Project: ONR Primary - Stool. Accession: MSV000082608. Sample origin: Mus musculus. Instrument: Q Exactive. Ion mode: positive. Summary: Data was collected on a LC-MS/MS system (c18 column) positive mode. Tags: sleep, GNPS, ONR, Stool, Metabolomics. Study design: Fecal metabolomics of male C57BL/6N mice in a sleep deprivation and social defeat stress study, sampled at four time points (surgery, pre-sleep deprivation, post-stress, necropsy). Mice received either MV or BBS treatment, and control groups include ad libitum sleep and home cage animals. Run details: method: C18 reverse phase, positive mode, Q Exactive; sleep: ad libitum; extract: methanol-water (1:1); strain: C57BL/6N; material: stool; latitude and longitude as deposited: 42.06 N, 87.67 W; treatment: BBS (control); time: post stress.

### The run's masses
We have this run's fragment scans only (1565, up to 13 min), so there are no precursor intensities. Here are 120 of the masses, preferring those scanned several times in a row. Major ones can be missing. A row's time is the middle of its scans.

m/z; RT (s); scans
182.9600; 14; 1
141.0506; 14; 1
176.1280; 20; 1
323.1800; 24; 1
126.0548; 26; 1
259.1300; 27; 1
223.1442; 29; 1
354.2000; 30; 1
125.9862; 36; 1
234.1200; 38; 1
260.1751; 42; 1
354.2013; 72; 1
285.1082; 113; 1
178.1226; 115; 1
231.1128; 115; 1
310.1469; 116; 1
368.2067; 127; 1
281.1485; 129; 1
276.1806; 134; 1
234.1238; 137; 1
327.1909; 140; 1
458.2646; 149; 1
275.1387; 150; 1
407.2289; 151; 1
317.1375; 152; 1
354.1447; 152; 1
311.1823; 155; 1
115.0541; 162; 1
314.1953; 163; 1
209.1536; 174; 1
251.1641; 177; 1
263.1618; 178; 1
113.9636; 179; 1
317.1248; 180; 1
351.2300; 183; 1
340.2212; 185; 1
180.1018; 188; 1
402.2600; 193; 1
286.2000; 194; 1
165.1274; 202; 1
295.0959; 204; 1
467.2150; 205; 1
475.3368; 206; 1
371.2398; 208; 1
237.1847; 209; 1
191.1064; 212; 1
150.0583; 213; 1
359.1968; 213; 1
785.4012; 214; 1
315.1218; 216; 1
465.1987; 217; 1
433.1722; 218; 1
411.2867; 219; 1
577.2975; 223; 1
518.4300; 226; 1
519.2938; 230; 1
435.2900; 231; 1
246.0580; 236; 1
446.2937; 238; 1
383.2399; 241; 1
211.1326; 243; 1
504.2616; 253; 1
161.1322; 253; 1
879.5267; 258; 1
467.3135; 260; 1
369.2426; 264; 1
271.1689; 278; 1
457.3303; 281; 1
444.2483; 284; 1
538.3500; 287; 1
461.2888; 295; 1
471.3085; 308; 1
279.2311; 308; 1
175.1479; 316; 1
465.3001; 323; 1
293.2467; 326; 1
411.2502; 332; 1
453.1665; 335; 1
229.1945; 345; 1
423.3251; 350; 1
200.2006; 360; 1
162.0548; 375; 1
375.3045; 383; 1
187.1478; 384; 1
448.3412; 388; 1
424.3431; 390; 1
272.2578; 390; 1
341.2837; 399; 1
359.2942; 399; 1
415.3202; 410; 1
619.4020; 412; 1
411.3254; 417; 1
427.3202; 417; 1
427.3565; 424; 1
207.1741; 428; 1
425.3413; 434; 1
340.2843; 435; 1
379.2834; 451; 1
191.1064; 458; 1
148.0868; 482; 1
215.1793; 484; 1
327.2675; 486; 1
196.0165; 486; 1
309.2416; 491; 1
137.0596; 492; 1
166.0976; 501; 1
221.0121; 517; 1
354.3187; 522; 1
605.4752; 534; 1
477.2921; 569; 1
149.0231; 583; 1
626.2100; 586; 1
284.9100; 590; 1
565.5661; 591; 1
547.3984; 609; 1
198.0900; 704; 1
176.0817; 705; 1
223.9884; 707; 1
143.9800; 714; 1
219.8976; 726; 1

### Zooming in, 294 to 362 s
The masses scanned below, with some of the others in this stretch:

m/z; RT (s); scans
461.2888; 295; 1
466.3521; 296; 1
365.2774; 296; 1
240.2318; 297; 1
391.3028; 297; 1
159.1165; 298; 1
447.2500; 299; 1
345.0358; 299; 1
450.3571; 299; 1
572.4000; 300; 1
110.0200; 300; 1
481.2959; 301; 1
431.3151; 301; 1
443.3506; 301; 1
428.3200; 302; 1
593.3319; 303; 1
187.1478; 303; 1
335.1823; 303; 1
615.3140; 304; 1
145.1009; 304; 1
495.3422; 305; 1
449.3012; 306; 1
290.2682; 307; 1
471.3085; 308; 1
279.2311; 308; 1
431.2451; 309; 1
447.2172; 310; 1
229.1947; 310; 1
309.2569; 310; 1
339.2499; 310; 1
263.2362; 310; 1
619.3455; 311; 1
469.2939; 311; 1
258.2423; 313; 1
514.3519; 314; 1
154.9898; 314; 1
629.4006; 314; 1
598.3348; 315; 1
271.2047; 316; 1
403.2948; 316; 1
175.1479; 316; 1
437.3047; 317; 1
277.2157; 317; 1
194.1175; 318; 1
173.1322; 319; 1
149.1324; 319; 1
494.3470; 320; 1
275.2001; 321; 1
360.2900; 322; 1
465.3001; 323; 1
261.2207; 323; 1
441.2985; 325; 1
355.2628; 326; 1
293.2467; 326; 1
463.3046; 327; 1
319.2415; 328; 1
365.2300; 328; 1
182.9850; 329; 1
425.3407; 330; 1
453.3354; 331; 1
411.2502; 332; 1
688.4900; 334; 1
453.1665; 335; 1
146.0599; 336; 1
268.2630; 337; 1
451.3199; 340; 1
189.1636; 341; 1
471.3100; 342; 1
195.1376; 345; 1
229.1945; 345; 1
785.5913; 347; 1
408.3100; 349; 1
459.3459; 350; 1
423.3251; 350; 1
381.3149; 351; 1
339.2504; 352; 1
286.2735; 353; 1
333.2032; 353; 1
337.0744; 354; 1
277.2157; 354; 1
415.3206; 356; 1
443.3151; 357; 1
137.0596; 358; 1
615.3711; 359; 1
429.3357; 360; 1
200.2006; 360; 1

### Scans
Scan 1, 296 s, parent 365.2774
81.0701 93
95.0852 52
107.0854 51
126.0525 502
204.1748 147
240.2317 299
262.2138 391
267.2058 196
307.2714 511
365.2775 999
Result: [M+Na]+ of C19H38N2O3; probably Lauramidopropyl betaine, CCCCCCCCCCCC(=O)NCCC[N+](C)(C)CC(=O)[O-] or a near isomer.
Fragment ions:
- m/z 81.0701 C6H9+
- m/z 95.0852 C7H11+
- m/z 107.0854 C8H11+
- m/z 126.0525 C4H9NNaO2+
- m/z 240.2317 C15H30NO+
- m/z 262.2138 C15H29NNaO+
- m/z 267.2058 C15H27N2O2+
- m/z 307.2714 C17H36N2NaO+ loss of C2H2O2
- m/z 365.2775 C19H38N2NaO3+ precursor

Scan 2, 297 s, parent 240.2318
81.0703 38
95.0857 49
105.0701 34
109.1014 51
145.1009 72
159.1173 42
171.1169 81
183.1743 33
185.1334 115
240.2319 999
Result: Best ion formula, uncertain: C15H30NO+.

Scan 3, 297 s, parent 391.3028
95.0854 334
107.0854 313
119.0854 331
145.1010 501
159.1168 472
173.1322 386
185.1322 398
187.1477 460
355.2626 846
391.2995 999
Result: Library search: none. Formula: undetermined. Low-mass fragments fit 173.1322 C13H17+, 159.1168 C12H15+, 145.1010 C11H13+, 119.0854 C9H11+, 107.0854 C8H11+, 95.0854 C7H11+.

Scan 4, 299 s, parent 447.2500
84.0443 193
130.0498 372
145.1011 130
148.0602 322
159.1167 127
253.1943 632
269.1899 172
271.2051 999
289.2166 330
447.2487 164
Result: Ion C24H40KO5+, likely [M+K]+ of C24H40O5; structure open. This ion alone may not settle the call.
Fragment ions:
- m/z 145.1011 C11H13+
- m/z 159.1167 C12H15+
- m/z 271.2051 C19H27O+
- m/z 289.2166 C19H29O2+
- m/z 447.2487 C24H40KO5+ precursor

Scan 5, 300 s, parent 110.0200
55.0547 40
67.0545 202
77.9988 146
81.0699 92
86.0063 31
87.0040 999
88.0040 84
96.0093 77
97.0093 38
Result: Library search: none. Formula: undetermined.

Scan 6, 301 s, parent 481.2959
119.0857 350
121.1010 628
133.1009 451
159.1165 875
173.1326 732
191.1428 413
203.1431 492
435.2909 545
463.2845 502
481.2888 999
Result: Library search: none. Candidate ion formulas, none certain: C27H45O5S+ 0.21. Losses from the precursor: H2O to 463.2845, CH2O2 to 435.2909. Low-mass fragments fit 173.1326 C13H17+, 159.1165 C12H15+, 133.1009 C10H13+, 121.1010 C9H13+, 119.0857 C9H11+.

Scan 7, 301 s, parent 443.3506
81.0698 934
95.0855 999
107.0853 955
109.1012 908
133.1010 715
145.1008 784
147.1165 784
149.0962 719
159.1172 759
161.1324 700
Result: Ion C29H47O3+, likely [M+H]+ of C29H46O3; structure open.
Fragment ions:
- m/z 81.0698 C6H9+
- m/z 95.0855 C7H11+
- m/z 107.0853 C8H11+
- m/z 109.1012 C8H13+
- m/z 133.1010 C10H13+
- m/z 145.1008 C11H13+
- m/z 147.1165 C11H15+
- m/z 149.0962 C10H13O+
- m/z 159.1172 C12H15+
- m/z 161.1324 C12H17+

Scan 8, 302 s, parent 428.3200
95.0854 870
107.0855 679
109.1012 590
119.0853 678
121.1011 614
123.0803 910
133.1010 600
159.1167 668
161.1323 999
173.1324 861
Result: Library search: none. Candidate ion formulas, none certain: C24H46NO3S+ 0.83. Top candidate: [M+H]+ of C24H45NO3S. If C24H46NO3S+: fragment formulas: 173.1324 C13H17+, 161.1323 C12H17+, 159.1167 C12H15+, 133.1010 C10H13+, 123.0803 C8H11O+, 121.1011 C9H13+, 119.0853 C9H11+, 109.1012 C8H13+, 107.0855 C8H11+, 95.0854 C7H11+.

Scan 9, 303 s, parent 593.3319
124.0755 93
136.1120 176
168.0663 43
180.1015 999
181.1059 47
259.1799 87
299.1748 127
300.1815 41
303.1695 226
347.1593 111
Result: [M+H]+ of C33H44N4O6; best candidate, uncertain: Urobilinogen, CCC1=C(C)C(Cc2[nH]c(Cc3[nH]c(CC4NC(=O)C(C)=C4CC)c(C)c3CCC(=O)O)c(CCC(=O)O)c2C)NC1=O. Likely class: Tetrapyrroles and derivatives.
Structure candidates for C33H44N4O6 [M+H]+, most likely first:
- Urobilinogen, CCC1=C(C)C(Cc2[nH]c(Cc3[nH]c(CC4NC(=O)C(C)=C4CC)c(C)c3CCC(=O)O)c(CCC(=O)O)c2C)NC1=O 0.61
- CCC1=C(C)C(Cc2[nH]c(Cc3[nH]c(CC4NC(=O)C(CC)=C4C)c(C)c3CCC(=O)O)c(CCC(=O)O)c2C)NC1=O 0.08
- none of these 0.31
Fragment ions:
- m/z 124.0755 C7H10NO+
- m/z 136.1120 C9H14N+
- m/z 168.0663 C8H10NO3+
- m/z 180.1015 C10H14NO2+
- m/z 259.1799 C16H23N2O+
- m/z 299.1748 C18H23N2O2+
- m/z 300.1815 C15H26NO5+
- m/z 303.1695 C17H23N2O3+
- m/z 347.1593 C18H23N2O5+

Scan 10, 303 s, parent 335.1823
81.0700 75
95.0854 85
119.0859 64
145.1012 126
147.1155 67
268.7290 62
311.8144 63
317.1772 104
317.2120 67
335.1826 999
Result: Best ion formula, uncertain: C17H28NaO5+.

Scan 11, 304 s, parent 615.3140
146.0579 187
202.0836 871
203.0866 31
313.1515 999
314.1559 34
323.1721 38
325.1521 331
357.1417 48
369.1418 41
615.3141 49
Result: Comes out with scan 9, and together they fit one molecule, C33H44N4O6, as [M+H]+ there and [M+Na]+ here. [M+Na]+ of C33H44N4O6, probably Urobilinogen, CCC1=C(C)C(Cc2[nH]c(Cc3[nH]c(CC4NC(=O)C(C)=C4CC)c(C)c3CCC(=O)O)c(CCC(=O)O)c2C)NC1=O. Likely class: Tetrapyrroles and derivatives.
Structure candidates for C33H44N4O6 [M+Na]+, most likely first:
- Urobilinogen, CCC1=C(C)C(Cc2[nH]c(Cc3[nH]c(CC4NC(=O)C(C)=C4CC)c(C)c3CCC(=O)O)c(CCC(=O)O)c2C)NC1=O 0.73
- CCC1=C(C)C(Cc2[nH]c(Cc3[nH]c(CC4NC(=O)C(CC)=C4C)c(C)c3CCC(=O)O)c(CCC(=O)O)c2C)NC1=O 0.08
- none of these 0.19
Fragment ions:
- m/z 146.0579 C7H9NNaO+
- m/z 202.0836 C10H13NNaO2+
- m/z 325.1521 C17H22N2NaO3+
- m/z 357.1417 C17H22N2NaO5+
- m/z 369.1418 C18H22N2NaO5+
- m/z 615.3141 C33H44N4NaO6+ precursor

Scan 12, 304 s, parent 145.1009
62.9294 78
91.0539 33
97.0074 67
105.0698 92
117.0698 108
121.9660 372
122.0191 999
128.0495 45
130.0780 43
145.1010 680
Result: Ion formula C11H13+; adduct and structure open. A better scan would help confirm this. Some main peaks are unassigned, so the spectrum may be mixed.

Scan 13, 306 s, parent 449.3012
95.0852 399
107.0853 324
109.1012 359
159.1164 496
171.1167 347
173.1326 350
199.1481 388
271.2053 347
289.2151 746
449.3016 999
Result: Best ion formula, uncertain: C28H42NaO3+. This ion alone may not settle the call.
Fragment ions:
- m/z 95.0852 C7H11+
- m/z 107.0853 C8H11+
- m/z 109.1012 C8H13+
- m/z 159.1164 C12H15+
- m/z 171.1167 C13H15+
- m/z 173.1326 C13H17+
- m/z 199.1481 C15H19+
- m/z 271.2053 C19H27O+
- m/z 289.2151 C19H29O2+
- m/z 449.3016 C28H42NaO3+ precursor

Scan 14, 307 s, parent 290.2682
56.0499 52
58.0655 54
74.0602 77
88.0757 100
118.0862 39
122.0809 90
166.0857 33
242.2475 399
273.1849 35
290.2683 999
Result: Ion C16H36NO3+, likely [M+H]+ of C16H35NO3; structure open. Likely class: Organonitrogen compounds.
Structure candidates for C16H35NO3 [M+H]+, most likely first:
- N,N-bis(2-hydroxyethyl)dodecan-1-amine oxide, CCCCCCCCCCCC[N+]([O-])(CCO)CCO 0.49
- none of these 0.51
Fragment ions:
- m/z 56.0499 C3H6N+
- m/z 58.0655 C3H8N+
- m/z 74.0602 C3H8NO+
- m/z 88.0757 C4H10NO+
- m/z 118.0862 C5H12NO2+
- m/z 122.0809 C4H12NO3+
- m/z 242.2475 C15H32NO+ loss of CH4O2
- m/z 290.2683 C16H36NO3+ precursor

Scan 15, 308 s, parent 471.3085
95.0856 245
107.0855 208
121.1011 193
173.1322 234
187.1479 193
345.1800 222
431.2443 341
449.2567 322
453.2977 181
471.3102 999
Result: Ion formula C29H43O5+; adduct and structure open. A better scan would help confirm this.
Structure candidates for C29H42O5 [M+H]+, most likely first:
- C=C1CCC23CCC4(C)C5(C)CCC6C(C)(CO)C(O)CCC6(C)C5C5OC5C4(OC2=O)C3C1 0.06
- C=C1CCC2(C(=O)O)CCC3(C)C(=CCC4C5(C)CC(O)C(O)C(C)(C=O)C5CCC43C)C2C1 0.05
- 19alpha-19-Hydroxy-3,11-dioxo-12-ursen-28-oic acid, CC1CCC2(C(=O)O)CCC3C(=CC(=O)C4C3(C)CCC3C(C)(C)C(=O)CCC34C)C2C1(C)O 0.04
- none of these 0.85
Fragment ions:
- m/z 95.0856 C7H11+
- m/z 107.0855 C8H11+
- m/z 121.1011 C9H13+
- m/z 173.1322 C13H17+
- m/z 187.1479 C14H19+
- m/z 453.2977 C29H41O4+ loss of H2O
- m/z 471.3102 C29H43O5+ precursor

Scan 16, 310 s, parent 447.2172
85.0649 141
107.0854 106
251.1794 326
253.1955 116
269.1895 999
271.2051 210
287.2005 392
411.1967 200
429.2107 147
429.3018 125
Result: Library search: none. Candidate ion formulas, none certain: C28H31O5+ 0.25. Losses from the precursor: 2 H2O to 411.1967. Low-mass fragments fit 107.0854 C8H11+, 85.0649 C5H9O+.

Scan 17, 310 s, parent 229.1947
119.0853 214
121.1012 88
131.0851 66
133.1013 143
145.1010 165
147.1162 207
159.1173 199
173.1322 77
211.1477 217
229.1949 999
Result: Ion formula C17H25+; adduct and structure open.
Fragment ions:
- m/z 119.0853 C9H11+
- m/z 121.1012 C9H13+
- m/z 131.0851 C10H11+ loss of C7H14
- m/z 133.1013 C10H13+ loss of C7H12
- m/z 145.1010 C11H13+ loss of C6H12
- m/z 147.1162 C11H15+ loss of C6H10
- m/z 159.1173 C12H15+ loss of C5H10
- m/z 173.1322 C13H17+ loss of C4H8
- m/z 229.1949 C17H25+ precursor

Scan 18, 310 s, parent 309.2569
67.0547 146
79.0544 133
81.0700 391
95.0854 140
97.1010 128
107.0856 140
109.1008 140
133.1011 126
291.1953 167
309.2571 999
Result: Best ion formula, uncertain: C23H33+. A better scan would help confirm this.
Fragment ions:
- m/z 67.0547 C5H7+
- m/z 79.0544 C6H7+
- m/z 81.0700 C6H9+
- m/z 95.0854 C7H11+
- m/z 97.1010 C7H13+
- m/z 107.0856 C8H11+
- m/z 109.1008 C8H13+
- m/z 133.1011 C10H13+
- m/z 309.2571 C23H33+ precursor

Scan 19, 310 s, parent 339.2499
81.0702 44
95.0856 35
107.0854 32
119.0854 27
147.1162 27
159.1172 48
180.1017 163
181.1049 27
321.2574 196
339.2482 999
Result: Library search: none. Formula: undetermined. Low-mass fragments fit 119.0854 C9H11+, 107.0854 C8H11+, 95.0856 C7H11+, 81.0702 C6H9+.

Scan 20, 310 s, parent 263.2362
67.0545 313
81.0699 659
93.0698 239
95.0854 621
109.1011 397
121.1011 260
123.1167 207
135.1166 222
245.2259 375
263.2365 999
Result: Ion formula C18H31O+; adduct and structure open.
Fragment ions:
- m/z 67.0545 C5H7+
- m/z 81.0699 C6H9+
- m/z 93.0698 C7H9+
- m/z 95.0854 C7H11+
- m/z 109.1011 C8H13+
- m/z 121.1011 C9H13+
- m/z 123.1167 C9H15+
- m/z 135.1166 C10H15+
- m/z 245.2259 C18H29+ loss of H2O
- m/z 263.2365 C18H31O+ precursor

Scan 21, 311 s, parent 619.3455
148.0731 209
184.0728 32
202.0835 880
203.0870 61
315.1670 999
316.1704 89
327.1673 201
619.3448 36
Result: [M+Na]+ of C33H48N4O6, probably Stercobilinogen, CCC1C(=O)NC(Cc2[nH]c(Cc3[nH]c(CC4NC(=O)C(C)C4CC)c(C)c3CCC(=O)O)c(CCC(=O)O)c2C)C1C.
Structure candidates for C33H48N4O6 [M+Na]+, most likely first:
- Stercobilinogen, CCC1C(=O)NC(Cc2[nH]c(Cc3[nH]c(CC4NC(=O)C(C)C4CC)c(C)c3CCC(=O)O)c(CCC(=O)O)c2C)C1C 0.77
- none of these 0.23
Fragment ions:
- m/z 148.0731 C7H11NNaO+
- m/z 202.0835 C10H13NNaO2+
- m/z 619.3448 C33H48N4NaO6+ precursor

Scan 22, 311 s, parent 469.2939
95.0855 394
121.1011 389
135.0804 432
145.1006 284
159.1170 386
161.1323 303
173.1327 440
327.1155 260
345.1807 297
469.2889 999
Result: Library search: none. Candidate ion formulas, none certain: C29H41O5+ 0.73. If C29H41O5+: fragment formulas: 173.1327 C13H17+, 161.1323 C12H17+, 159.1170 C12H15+, 145.1006 C11H13+, 135.0804 C9H11O+, 121.1011 C9H13+, 95.0855 C7H11+.

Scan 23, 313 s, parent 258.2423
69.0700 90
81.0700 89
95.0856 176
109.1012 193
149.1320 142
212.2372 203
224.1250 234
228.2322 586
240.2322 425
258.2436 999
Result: Ion C15H32NO2+, likely [M+H]+ of C15H31NO2; structure open.
Fragment ions:
- m/z 69.0700 C5H9+
- m/z 81.0700 C6H9+
- m/z 95.0856 C7H11+
- m/z 109.1012 C8H13+
- m/z 212.2372 C14H30N+ loss of CH2O2
- m/z 228.2322 C14H30NO+ loss of CH2O
- m/z 240.2322 C15H30NO+ loss of H2O
- m/z 258.2436 C15H32NO2+ precursor

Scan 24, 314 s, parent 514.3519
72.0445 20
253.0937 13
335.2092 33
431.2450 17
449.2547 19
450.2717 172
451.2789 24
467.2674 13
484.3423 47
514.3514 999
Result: Best ion formula, uncertain: C31H48NO5+. This ion alone may not settle the call.

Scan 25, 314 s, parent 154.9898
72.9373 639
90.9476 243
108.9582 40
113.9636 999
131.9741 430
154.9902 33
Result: Reads as inorganic or metal-containing ion.

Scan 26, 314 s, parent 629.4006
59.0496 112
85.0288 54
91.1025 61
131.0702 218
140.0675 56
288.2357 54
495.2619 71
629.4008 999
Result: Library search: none. Formula: undetermined. Low-mass fragments fit 131.0702 C6H11O3+, 85.0288 C4H5O2+, 59.0496 C3H7O+.

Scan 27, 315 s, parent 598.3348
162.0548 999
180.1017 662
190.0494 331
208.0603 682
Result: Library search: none. Candidate ion formulas, none certain: C27H53NO11P+ 0.67; C32H49NNaO8+ 0.14. Top candidate: [M+H]+ of C27H52NO11P. If C27H53NO11P+: peaks explained: 208.0603 C10H10NO4+, 190.0494 C10H8NO3+, 180.1017 C10H14NO2+, 162.0548 C9H8NO2+.

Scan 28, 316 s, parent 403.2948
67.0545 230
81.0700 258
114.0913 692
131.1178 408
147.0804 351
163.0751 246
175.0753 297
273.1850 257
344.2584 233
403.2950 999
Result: Best ion formula, uncertain: C24H39N2O3+.
Fragment ions:
- m/z 67.0545 C5H7+
- m/z 81.0700 C6H9+
- m/z 114.0913 C6H12NO+
- m/z 131.1178 C6H15N2O+
- m/z 147.0804 C10H11O+
- m/z 163.0751 C10H11O2+
- m/z 175.0753 C11H11O2+
- m/z 273.1850 C18H25O2+
- m/z 344.2584 C22H34NO2+ loss of C2H5NO
- m/z 403.2950 C24H39N2O3+ precursor

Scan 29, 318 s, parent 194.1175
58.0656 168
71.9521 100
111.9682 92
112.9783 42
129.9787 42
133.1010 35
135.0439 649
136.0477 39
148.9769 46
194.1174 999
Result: Ion C11H16NO2+, likely [M]+ of C11H16NO2; structure open.
Structure candidates for C11H16NO2 [M]+, most likely first:
- (4-carboxyphenyl)methyl-trimethylazanium, C[N+](C)(C)Cc1ccc(C(=O)O)cc1 0.48
- (3-carboxyphenyl)methyl-trimethylazanium, C[N+](C)(C)Cc1cccc(C(=O)O)c1 0.03
- none of these 0.49
Fragment ions:
- m/z 58.0656 C3H8N+
- m/z 133.1010 C10H13+ loss of CH3NO2
- m/z 135.0439 C8H7O2+ loss of C3H9N
- m/z 194.1174 C11H16NO2+ precursor

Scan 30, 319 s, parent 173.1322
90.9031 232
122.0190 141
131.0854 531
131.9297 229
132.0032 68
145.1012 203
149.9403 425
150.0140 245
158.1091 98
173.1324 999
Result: Best ion formula, uncertain: C13H17+.

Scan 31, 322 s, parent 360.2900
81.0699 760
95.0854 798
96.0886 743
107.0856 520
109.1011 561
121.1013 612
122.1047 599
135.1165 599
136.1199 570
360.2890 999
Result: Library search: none. Formula: undetermined. Low-mass fragments fit 135.1165 C10H15+, 121.1013 C9H13+, 109.1011 C8H13+, 107.0856 C8H11+, 95.0854 C7H11+, 81.0699 C6H9+.

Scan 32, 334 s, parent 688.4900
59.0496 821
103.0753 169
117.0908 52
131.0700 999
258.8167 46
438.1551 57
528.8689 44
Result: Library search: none. Candidate ion formulas, none certain: C37H71NO8P+ 0.68. Top candidate: [M+H]+ of C37H70NO8P. If C37H71NO8P+: fragments: 131.0700 C6H11O3+, 117.0908 C6H13O2+, 103.0753 C5H11O2+, 59.0496 C3H7O+.

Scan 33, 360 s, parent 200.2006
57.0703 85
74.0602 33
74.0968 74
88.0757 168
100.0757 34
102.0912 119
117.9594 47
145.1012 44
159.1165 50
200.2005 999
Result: Ion C12H26NO+, likely [M+H]+ of C12H25NO; structure open. Likely class: Fatty Acyls.
Structure candidates for C12H25NO [M+H]+, most likely first:
- Dodecanamide, CCCCCCCCCCCC(N)=O 0.38
- N,N-Dimethyldecanamide, CCCCCCCCCC(=O)N(C)C 0.06
- none of these 0.56
Fragment ions:
- m/z 57.0703 C4H9+
- m/z 74.0602 C3H8NO+
- m/z 74.0968 C4H12N+
- m/z 88.0757 C4H10NO+
- m/z 100.0757 C5H10NO+
- m/z 102.0912 C5H12NO+ loss of C7H14
- m/z 200.2005 C12H26NO+ precursor

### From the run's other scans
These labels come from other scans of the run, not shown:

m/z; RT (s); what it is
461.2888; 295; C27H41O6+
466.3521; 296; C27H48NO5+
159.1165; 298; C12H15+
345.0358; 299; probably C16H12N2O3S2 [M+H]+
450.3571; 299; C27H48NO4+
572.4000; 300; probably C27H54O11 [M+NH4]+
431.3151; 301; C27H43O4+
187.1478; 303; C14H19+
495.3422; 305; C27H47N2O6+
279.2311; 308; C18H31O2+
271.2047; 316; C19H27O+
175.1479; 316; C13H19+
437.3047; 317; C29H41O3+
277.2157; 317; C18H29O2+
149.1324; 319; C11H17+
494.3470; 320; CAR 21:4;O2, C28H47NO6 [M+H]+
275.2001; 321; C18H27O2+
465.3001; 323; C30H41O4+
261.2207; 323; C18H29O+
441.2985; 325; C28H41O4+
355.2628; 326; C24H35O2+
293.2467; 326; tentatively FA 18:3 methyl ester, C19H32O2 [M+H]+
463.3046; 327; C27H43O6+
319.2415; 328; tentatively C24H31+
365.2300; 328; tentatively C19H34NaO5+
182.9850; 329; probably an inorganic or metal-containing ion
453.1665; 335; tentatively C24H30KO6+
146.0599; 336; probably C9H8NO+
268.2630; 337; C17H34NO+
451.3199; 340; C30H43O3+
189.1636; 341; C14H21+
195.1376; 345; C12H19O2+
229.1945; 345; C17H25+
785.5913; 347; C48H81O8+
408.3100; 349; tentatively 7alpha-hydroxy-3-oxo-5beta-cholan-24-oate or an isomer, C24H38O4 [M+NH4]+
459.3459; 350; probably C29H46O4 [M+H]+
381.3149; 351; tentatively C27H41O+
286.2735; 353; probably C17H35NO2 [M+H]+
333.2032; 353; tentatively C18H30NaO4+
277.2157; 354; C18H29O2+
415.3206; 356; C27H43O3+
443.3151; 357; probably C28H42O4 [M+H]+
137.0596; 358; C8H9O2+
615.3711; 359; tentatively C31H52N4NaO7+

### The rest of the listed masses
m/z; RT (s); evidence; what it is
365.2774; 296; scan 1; likely Lauramidopropyl betaine or an isomer, C19H38N2O3 [M+Na]+, usually a lab contaminant
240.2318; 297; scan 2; tentatively C15H30NO+
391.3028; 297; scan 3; unknown
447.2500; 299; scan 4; probably C24H40O5 [M+K]+
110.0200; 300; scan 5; unknown
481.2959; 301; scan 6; unknown
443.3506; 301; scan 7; probably C29H46O3 [M+H]+
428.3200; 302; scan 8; unknown
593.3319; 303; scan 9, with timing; probably [M+H]+ of the molecule that gives 615.3140 (likely Urobilinogen)
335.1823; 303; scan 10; tentatively C17H28NaO5+
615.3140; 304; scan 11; likely Urobilinogen, C33H44N4O6 [M+Na]+
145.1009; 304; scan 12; probably C11H13+ (the spectrum may be mixed)
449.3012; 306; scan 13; tentatively C28H42NaO3+
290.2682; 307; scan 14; probably C16H35NO3 [M+H]+
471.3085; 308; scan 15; probably C29H43O5+
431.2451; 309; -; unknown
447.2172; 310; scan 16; unknown
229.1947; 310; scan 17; C17H25+
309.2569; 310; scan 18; tentatively C23H33+
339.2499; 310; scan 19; unknown
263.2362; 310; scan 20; C18H31O+
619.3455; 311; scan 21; likely Stercobilinogen, C33H48N4O6 [M+Na]+
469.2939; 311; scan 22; unknown
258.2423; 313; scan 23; probably C15H31NO2 [M+H]+
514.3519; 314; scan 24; tentatively C31H48NO5+
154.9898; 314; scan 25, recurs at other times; probably an inorganic or metal-containing ion (perhaps background, or a peak's tail)
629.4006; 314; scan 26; unknown
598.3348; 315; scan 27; unknown
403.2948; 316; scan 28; tentatively C24H39N2O3+
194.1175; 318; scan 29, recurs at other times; probably C11H16NO2 [M]+ (perhaps background, or a peak's tail)
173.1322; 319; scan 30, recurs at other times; tentatively C13H17+ (perhaps background, or a peak's tail)
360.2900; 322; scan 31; unknown
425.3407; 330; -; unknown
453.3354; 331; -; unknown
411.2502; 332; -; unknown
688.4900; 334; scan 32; unknown
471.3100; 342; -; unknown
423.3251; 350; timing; probably [M+H-2H2O]+ of the molecule that gives 459.3459 (C29H46O4)
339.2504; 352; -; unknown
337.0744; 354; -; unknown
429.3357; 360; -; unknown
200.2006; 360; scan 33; probably C12H25NO [M+H]+

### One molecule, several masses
- At 304 s, 2 masses probably come from one molecule, likely Urobilinogen (C33H44N4O6): 615.3140 [M+Na]+ and 593.3319 [M+H]+.
- At 350 s, 2 masses probably come from one molecule, C29H46O4: 459.3459 [M+H]+ and 423.3251 [M+H-2H2O]+.